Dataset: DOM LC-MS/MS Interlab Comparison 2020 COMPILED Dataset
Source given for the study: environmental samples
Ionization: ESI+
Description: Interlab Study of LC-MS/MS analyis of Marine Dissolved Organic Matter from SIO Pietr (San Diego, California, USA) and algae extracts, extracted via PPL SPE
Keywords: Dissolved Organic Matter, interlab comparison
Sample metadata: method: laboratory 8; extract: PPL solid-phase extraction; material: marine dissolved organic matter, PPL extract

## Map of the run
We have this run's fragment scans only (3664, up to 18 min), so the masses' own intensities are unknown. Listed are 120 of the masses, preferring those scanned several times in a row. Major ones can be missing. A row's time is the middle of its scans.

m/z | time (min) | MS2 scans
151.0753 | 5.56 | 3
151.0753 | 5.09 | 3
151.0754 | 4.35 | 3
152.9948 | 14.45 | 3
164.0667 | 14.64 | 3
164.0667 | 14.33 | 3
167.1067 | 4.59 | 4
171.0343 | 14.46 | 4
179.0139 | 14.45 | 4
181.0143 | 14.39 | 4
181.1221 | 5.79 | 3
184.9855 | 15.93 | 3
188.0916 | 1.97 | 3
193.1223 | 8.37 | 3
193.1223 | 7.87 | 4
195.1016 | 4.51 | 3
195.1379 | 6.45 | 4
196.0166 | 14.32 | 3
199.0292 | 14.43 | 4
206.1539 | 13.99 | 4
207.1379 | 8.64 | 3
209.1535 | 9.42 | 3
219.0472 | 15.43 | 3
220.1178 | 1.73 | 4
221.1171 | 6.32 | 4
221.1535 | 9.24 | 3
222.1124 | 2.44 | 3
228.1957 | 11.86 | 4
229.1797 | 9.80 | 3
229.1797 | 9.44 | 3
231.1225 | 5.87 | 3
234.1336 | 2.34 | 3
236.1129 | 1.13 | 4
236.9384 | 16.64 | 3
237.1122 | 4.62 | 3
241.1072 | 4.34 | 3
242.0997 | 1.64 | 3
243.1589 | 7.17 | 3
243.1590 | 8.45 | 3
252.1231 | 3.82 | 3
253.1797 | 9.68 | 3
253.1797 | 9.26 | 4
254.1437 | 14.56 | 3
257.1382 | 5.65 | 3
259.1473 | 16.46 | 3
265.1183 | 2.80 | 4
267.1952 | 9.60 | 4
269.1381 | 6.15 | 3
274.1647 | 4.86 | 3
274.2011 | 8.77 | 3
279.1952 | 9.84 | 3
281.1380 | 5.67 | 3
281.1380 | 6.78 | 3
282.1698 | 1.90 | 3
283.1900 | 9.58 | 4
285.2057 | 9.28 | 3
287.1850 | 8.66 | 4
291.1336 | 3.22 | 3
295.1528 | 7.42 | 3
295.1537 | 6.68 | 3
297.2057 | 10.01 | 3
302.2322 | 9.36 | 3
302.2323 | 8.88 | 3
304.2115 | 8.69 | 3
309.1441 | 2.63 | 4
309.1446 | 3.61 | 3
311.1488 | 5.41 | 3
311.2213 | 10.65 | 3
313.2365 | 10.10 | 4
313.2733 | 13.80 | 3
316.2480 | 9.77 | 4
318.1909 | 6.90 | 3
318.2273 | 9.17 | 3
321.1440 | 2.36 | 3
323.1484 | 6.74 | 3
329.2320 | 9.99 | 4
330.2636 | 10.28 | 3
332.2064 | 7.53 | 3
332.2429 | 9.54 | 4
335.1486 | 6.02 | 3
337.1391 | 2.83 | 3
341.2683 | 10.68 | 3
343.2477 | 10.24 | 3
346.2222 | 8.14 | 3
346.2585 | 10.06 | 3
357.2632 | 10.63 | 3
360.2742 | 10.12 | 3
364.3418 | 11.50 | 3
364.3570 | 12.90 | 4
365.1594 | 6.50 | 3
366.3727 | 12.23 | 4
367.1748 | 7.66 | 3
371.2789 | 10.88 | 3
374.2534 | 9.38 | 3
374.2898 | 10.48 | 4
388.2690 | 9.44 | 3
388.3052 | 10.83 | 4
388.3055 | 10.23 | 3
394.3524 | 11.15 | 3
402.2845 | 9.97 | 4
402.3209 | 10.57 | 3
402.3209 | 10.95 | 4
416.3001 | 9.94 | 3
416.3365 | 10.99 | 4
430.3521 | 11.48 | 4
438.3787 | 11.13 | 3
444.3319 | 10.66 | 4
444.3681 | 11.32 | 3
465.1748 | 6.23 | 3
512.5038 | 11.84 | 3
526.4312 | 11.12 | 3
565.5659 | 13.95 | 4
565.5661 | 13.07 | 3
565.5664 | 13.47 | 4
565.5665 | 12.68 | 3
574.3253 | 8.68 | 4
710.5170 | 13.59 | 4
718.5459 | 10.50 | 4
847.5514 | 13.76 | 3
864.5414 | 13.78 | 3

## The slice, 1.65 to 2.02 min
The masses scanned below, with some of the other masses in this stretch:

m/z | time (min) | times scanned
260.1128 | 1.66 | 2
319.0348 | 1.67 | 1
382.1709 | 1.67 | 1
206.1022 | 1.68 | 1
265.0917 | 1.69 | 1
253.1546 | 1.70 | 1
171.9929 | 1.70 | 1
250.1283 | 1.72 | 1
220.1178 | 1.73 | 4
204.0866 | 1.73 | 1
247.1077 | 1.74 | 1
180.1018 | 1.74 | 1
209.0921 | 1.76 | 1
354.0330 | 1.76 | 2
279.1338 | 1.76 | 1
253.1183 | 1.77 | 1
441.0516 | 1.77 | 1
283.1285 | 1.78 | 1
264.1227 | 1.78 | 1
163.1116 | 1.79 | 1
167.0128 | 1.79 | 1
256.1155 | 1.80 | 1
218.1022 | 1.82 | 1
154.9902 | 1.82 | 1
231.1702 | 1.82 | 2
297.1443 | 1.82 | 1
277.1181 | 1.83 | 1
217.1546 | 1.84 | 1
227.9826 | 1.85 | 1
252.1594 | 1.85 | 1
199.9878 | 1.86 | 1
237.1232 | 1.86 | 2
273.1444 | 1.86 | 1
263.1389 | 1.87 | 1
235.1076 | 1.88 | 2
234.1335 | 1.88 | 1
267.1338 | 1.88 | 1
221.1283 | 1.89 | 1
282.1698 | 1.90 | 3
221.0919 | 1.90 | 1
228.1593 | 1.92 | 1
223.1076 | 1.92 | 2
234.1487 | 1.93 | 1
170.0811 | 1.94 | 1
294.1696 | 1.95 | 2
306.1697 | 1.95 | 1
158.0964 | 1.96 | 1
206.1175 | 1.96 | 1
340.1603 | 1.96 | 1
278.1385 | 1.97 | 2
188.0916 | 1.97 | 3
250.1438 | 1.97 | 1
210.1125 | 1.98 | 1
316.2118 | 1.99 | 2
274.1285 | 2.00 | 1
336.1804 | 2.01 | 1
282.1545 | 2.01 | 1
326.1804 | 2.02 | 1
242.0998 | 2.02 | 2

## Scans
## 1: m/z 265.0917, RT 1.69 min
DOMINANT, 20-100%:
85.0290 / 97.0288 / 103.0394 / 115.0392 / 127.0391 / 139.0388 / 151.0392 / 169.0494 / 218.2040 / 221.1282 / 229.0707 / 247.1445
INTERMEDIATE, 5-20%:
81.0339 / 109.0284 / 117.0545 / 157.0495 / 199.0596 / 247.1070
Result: Losses from the precursor: 2 H2O to 229.0707, C6H10O5 to 103.0394, C6H12O6 to 85.0290. Small ions: 127.0391 C6H7O3+, 117.0545 C5H9O3+, 115.0392 C5H7O3+, 103.0394 C4H7O3+, 97.0288 C5H5O2+, 85.0290 C4H5O2+, 81.0339 C5H5O+. No formula scored well. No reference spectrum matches.

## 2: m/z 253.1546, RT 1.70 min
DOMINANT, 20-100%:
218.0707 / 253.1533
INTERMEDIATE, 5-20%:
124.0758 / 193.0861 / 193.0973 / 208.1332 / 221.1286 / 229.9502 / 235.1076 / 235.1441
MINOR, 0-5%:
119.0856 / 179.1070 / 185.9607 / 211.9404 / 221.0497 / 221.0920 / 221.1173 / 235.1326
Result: Losses from the precursor: H2O to 235.1441, CH4O to 221.1286, CH3NO to 208.1332. Small ions: 124.0758 C7H10NO+, 119.0856 C9H11+. No formula scored well. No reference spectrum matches.

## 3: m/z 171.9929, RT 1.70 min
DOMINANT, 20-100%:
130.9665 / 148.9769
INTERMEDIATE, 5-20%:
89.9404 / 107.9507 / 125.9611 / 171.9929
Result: Likely inorganic or metal-containing ion.

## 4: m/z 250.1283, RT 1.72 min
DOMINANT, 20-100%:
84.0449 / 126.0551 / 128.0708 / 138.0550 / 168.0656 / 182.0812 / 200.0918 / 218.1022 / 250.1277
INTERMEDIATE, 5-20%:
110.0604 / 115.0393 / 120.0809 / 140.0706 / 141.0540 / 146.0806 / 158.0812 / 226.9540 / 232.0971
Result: Ion C10H20NO6+, likely [M+H]+ of C10H19NO6; structure open. Class: Organooxygen compounds.
Fragment ions:
  84.0449 C4H6NO+
  110.0604 C6H8NO+
  115.0393 C5H7O3+
  120.0809 C8H10N+
  126.0551 C6H8NO2+
  128.0708 C6H10NO2+
  138.0550 C7H8NO2+
  140.0706 C7H10NO2+
  141.0540 C7H9O3+
  146.0806 C6H12NO3+
  158.0812 C7H12NO3+
  168.0656 C8H10NO3+
  182.0812 C9H12NO3+
  200.0918 C9H14NO4+
  218.1022 C9H16NO5+
  250.1277 C10H20NO6+ (precursor)

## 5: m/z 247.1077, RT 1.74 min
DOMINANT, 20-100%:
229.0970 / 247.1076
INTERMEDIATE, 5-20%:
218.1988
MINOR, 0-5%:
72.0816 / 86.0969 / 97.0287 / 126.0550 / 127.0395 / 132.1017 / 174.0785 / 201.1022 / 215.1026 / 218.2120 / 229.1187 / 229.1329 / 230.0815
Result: The ion is C13H15N2O3+.
Fragment ions:
  97.0287 C5H5O2+
  126.0550 C6H8NO2+
  127.0395 C6H7O3+
  201.1022 C12H13N2O+
  229.0970 C13H13N2O2+
  247.1076 C13H15N2O3+ (precursor)

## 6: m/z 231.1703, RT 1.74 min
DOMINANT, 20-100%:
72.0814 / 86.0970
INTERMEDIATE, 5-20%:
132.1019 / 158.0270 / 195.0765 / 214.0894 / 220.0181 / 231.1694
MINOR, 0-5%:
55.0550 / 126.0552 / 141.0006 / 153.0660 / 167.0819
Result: Ion C11H23N2O3+, likely [M+H]+ of C11H22N2O3; structure open. Class: Carboxylic acids and derivatives.
Chance of each structure for C11H22N2O3 [M+H]+:
  Valylleucine, CC(C)CC(NC(=O)C(N)C(C)C)C(=O)O 8%
  ValylIsoleucine, CCC(C)C(NC(=O)C(N)C(C)C)C(=O)O 5%
  not listed 87%
Fragment ions:
  55.0550 C4H7+
  72.0814 C4H10N+
  86.0970 C5H12N+
  132.1019 C6H14NO2+
  231.1694 C11H23N2O3+ (precursor)

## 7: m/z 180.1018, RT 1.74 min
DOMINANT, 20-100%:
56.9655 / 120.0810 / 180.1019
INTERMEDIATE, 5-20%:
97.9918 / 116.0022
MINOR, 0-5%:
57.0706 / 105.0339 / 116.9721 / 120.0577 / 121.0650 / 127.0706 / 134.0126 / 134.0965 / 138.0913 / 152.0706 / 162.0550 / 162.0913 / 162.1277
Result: The ion is C10H14NO2+.

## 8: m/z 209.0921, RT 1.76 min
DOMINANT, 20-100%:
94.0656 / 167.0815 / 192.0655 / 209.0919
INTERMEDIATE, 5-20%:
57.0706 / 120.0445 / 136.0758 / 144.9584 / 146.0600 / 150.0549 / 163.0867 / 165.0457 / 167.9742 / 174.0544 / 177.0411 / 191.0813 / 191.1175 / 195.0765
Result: [M+H]+ of C10H12N2O3; probably Kynurenine, Nc1ccccc1C(=O)CC(N)C(=O)O or a near isomer.
Chance of each structure for C10H12N2O3 [M+H]+:
  Kynurenine, Nc1ccccc1C(=O)CC(N)C(=O)O 18%
  not listed 82%
Fragment ions:
  57.0706 C4H9+
  94.0656 C6H8N+
  120.0445 C7H6NO+
  136.0758 C8H10NO+
  146.0600 C9H8NO+
  150.0549 C8H8NO2+
  163.0867 C9H11N2O+
  167.0815 C8H11N2O2+
  174.0544 C10H8NO2+
  191.0813 C10H11N2O2+
  192.0655 C10H10NO3+
  195.0765 C9H11N2O3+
  209.0919 C10H13N2O3+ (precursor)

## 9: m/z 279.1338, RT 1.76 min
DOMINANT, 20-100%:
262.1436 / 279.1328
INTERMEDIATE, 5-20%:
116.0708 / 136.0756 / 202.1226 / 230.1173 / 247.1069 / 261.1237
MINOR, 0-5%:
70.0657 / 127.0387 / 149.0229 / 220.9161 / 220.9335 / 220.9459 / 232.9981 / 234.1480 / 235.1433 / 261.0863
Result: Losses from the precursor: H2O to 261.1237. Small ions: 136.0756 C8H10NO+, 127.0387 C6H7O3+, 116.0708 C5H10NO2+, 70.0657 C4H8N+. Commonly read as 136.0756 (tyrosine immonium), though other structures fit. No formula scored well. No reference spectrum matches.

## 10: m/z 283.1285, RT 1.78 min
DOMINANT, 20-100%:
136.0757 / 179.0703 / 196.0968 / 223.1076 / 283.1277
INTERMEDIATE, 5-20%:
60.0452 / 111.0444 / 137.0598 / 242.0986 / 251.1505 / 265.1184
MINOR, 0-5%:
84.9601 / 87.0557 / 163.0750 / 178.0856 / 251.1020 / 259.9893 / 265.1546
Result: Losses from the precursor: C2H4O2 to 223.1076. Tentative formulas, best first: C13H19N2O5+ 0.94. If right, neutral C13H18N2O5, [M+H]+. If C13H19N2O5+: fragment formulas: 265.1184 C13H17N2O4+, 223.1076 C11H15N2O3+, 196.0968 C10H14NO3+, 179.0703 C10H11O3+, 137.0598 C8H9O2+, 136.0757 C8H10NO+, 111.0444 C6H7O2+, 87.0557 C3H7N2O+, 60.0452 C2H6NO+. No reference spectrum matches.

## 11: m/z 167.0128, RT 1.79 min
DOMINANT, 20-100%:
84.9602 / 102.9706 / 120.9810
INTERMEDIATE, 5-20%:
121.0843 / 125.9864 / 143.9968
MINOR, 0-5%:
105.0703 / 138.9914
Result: Likely inorganic or metal-containing ion.

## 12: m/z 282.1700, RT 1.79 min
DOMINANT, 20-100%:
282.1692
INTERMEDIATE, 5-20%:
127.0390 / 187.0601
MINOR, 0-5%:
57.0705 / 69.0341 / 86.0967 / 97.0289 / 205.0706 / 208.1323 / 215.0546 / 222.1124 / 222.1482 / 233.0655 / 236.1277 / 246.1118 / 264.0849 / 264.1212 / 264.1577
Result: The ion is C15H24NO4+. A better scan would help confirm this.

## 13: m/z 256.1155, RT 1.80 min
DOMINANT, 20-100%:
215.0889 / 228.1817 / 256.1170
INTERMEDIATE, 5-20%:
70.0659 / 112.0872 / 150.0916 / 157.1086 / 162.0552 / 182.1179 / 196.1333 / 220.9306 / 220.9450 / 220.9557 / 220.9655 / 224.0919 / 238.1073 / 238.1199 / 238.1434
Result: The ion is C10H19NNaO5+. This ion alone may not settle the call.
Fragment ions:
  70.0659 C4H8N+
  150.0916 C9H12NO+
  182.1179 C10H16NO2+
  215.0889 C8H16NaO5+
  256.1170 C10H19NNaO5+ (precursor)

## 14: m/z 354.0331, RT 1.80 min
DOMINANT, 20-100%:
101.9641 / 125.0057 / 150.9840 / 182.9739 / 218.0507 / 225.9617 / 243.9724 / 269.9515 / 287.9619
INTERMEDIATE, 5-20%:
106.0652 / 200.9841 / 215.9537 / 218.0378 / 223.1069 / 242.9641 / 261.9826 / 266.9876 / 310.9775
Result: Likely inorganic or metal-containing ion.

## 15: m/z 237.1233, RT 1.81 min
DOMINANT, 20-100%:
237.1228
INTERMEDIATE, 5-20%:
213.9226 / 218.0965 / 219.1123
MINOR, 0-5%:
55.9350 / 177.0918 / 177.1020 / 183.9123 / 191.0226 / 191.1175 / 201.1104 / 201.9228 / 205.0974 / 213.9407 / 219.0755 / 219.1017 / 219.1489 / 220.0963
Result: Best ion formula, uncertain: C12H17N2O3+.

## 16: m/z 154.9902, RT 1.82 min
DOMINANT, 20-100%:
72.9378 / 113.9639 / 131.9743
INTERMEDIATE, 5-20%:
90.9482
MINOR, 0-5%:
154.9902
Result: Likely inorganic or metal-containing ion.

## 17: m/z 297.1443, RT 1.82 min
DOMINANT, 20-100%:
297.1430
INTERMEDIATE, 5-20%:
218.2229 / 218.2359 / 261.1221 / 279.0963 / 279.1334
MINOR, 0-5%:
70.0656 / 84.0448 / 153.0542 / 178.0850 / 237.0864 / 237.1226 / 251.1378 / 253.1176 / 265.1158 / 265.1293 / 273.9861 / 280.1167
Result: Small ions: 84.0448 C4H6NO+, 70.0656 C4H8N+. Commonly read as 84.0448 (glutamate or glutamine fragment), 70.0656 (proline immonium), though other structures fit. No formula scored well. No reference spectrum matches.

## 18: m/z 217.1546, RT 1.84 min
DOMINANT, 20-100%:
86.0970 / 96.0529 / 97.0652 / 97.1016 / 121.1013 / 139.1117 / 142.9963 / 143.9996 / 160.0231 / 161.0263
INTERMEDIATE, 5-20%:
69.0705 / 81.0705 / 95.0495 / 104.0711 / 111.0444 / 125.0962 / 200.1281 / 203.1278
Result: Best ion formula, uncertain: C10H21N2O3+.
Fragment ions:
  69.0705 C5H9+
  81.0705 C6H9+
  86.0970 C5H12N+
  95.0495 C6H7O+
  97.0652 C6H9O+
  97.1016 C7H13+
  104.0711 C4H10NO2+
  111.0444 C6H7O2+
  121.1013 C9H13+
  125.0962 C8H13O+
  139.1117 C9H15O+
  200.1281 C10H18NO3+

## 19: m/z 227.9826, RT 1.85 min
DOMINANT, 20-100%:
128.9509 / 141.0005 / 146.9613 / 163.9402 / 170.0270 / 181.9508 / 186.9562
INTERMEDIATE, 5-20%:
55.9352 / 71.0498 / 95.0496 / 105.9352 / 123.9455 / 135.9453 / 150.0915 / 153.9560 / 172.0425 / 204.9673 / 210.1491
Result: Likely inorganic or metal-containing ion.

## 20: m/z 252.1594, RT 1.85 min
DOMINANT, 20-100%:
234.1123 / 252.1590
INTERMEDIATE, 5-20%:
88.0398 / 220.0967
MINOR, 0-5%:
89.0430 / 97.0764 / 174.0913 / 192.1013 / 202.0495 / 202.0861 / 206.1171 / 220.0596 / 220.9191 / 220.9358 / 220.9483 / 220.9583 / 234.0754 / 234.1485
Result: Best ion formula, uncertain: C14H22NO3+.

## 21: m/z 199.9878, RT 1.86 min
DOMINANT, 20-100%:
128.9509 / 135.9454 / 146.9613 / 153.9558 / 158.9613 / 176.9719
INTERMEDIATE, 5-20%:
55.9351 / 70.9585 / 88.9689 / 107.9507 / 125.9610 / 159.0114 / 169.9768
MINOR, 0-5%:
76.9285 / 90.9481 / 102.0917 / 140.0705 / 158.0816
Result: Likely inorganic or metal-containing ion.

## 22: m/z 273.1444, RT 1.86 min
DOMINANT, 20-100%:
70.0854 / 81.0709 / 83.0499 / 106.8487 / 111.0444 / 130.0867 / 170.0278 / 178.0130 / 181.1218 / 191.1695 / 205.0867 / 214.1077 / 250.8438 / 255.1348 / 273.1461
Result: Best ion formula, uncertain: C12H21N2O5+.
Fragment ions:
  81.0709 C6H9+
  83.0499 C5H7O+
  111.0444 C6H7O2+
  130.0867 C6H12NO2+
  181.1218 C11H17O2+
  214.1077 C10H16NO4+
  255.1348 C12H19N2O4+
  273.1461 C12H21N2O5+ (precursor)

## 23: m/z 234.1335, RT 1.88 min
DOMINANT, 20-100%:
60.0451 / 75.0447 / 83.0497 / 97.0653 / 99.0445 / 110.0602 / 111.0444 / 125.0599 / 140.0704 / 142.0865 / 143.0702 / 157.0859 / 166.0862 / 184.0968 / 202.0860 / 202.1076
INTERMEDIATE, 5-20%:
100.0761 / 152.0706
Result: Tentatively N-(4-hydroxy-2,5-dimethoxy-6-methyloxan-3-yl)acetamide, COC1OC(C)C(OC)C(O)C1NC(C)=O or a related isomer (C10H19NO5, [M+H]+). Class: Organooxygen compounds.
Fragment ions:
  60.0451 C2H6NO+
  75.0447 C3H7O2+
  83.0497 C5H7O+
  97.0653 C6H9O+
  99.0445 C5H7O2+
  100.0761 C5H10NO+
  110.0602 C6H8NO+
  111.0444 C6H7O2+
  125.0599 C7H9O2+
  140.0704 C7H10NO2+
  142.0865 C7H12NO2+
  143.0702 C7H11O3+
  152.0706 C8H10NO2+
  157.0859 C8H13O3+
  166.0862 C9H12NO2+
  184.0968 C9H14NO3+
  202.1076 C9H16NO4+

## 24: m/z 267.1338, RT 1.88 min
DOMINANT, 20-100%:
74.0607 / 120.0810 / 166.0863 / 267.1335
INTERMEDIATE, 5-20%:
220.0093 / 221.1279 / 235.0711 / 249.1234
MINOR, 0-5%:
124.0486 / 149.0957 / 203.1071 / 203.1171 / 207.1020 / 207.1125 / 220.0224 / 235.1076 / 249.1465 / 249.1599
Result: [M+H]+ of C13H18N2O4. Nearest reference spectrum H-Thr-Phe-OH, CC(O)C(N)C(=O)NC(Cc1ccccc1)C(=O)O; the fit is partial, so an isomer is as likely. Class: Organic acids and derivatives > Carboxylic acids and derivatives.
Fragment ions:
  74.0607 C3H8NO+
  120.0810 C8H10N+
  166.0863 C9H12NO2+
  249.1234 C13H17N2O3+
  267.1335 C13H19N2O4+ (precursor)

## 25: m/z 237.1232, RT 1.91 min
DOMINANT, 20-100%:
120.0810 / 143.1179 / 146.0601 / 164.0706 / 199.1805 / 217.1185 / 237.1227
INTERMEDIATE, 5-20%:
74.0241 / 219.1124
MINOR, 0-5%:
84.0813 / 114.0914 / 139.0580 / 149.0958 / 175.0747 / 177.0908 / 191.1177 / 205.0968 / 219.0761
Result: Ion C12H17N2O3+, likely [M+H]+ of C12H16N2O3; structure open.
Fragment ions:
  74.0241 C2H4NO2+
  84.0813 C5H10N+
  114.0914 C6H12NO+
  120.0810 C8H10N+
  146.0601 C9H8NO+
  149.0958 C10H13O+
  164.0706 C9H10NO2+
  177.0908 C11H13O2+
  191.1177 C11H15N2O+
  205.0968 C11H13N2O2+
  219.1124 C12H15N2O2+
  237.1227 C12H17N2O3+ (precursor)

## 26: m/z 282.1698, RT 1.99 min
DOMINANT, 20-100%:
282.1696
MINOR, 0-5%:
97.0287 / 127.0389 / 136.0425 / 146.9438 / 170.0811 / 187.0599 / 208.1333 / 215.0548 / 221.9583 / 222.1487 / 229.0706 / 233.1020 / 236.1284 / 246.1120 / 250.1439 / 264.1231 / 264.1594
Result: The ion is C15H24NO4+.

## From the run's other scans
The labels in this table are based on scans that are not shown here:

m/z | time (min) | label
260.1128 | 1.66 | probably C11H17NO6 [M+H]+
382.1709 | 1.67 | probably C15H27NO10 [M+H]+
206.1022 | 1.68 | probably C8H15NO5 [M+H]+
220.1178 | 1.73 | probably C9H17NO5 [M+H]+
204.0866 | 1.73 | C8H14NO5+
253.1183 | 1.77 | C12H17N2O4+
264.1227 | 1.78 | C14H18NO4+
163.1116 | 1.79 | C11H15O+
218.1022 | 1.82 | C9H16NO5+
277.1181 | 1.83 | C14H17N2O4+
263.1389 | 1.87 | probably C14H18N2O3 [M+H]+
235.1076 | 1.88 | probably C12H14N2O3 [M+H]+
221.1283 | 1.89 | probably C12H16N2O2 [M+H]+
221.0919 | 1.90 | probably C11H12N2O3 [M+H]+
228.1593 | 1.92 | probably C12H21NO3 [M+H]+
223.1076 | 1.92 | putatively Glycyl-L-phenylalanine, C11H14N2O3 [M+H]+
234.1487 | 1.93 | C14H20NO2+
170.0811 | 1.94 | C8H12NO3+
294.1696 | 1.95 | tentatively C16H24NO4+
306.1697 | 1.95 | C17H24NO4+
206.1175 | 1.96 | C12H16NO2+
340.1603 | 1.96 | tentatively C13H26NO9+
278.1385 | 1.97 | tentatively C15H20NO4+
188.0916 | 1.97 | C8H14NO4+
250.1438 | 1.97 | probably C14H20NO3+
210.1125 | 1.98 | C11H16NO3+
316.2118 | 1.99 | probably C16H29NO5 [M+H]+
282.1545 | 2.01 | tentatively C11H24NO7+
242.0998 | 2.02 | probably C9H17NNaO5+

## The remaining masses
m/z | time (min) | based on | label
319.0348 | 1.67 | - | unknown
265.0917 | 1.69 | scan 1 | unknown
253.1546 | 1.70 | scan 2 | unknown
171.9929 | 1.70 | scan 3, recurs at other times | probably an inorganic or metal-containing ion (perhaps background, or a peak's tail)
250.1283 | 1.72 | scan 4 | probably C10H19NO6 [M+H]+
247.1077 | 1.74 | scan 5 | C13H15N2O3+
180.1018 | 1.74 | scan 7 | probably C10H14NO2+
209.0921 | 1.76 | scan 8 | likely Kynurenine or an isomer, C10H12N2O3 [M+H]+
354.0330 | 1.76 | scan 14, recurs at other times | probably an inorganic or metal-containing ion (perhaps background, or a peak's tail)
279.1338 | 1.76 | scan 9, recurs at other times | unknown (perhaps background, or a peak's tail)
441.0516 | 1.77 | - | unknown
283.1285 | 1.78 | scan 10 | unknown
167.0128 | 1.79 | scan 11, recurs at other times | probably an inorganic or metal-containing ion (perhaps background, or a peak's tail)
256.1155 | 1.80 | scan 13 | probably C10H19NNaO5+
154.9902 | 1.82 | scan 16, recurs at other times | probably an inorganic or metal-containing ion (perhaps background, or a peak's tail)
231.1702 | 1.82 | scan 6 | probably C11H22N2O3 [M+H]+
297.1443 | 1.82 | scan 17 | unknown
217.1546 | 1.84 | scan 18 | tentatively C10H21N2O3+
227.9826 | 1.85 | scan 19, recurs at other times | probably an inorganic or metal-containing ion (perhaps background, or a peak's tail)
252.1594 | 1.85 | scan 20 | tentatively C14H22NO3+
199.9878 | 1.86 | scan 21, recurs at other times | probably an inorganic or metal-containing ion (perhaps background, or a peak's tail)
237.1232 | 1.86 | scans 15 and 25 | probably C12H16N2O3 [M+H]+
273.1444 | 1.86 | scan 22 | tentatively C12H21N2O5+
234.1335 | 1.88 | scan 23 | tentatively N-(4-hydroxy-2,5-dimethoxy-6-methyloxan-3-yl)acetamide or an isomer, C10H19NO5 [M+H]+
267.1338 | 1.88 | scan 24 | tentatively H-Thr-Phe-OH or an isomer, C13H18N2O4 [M+H]+
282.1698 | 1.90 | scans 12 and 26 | probably C15H24NO4+
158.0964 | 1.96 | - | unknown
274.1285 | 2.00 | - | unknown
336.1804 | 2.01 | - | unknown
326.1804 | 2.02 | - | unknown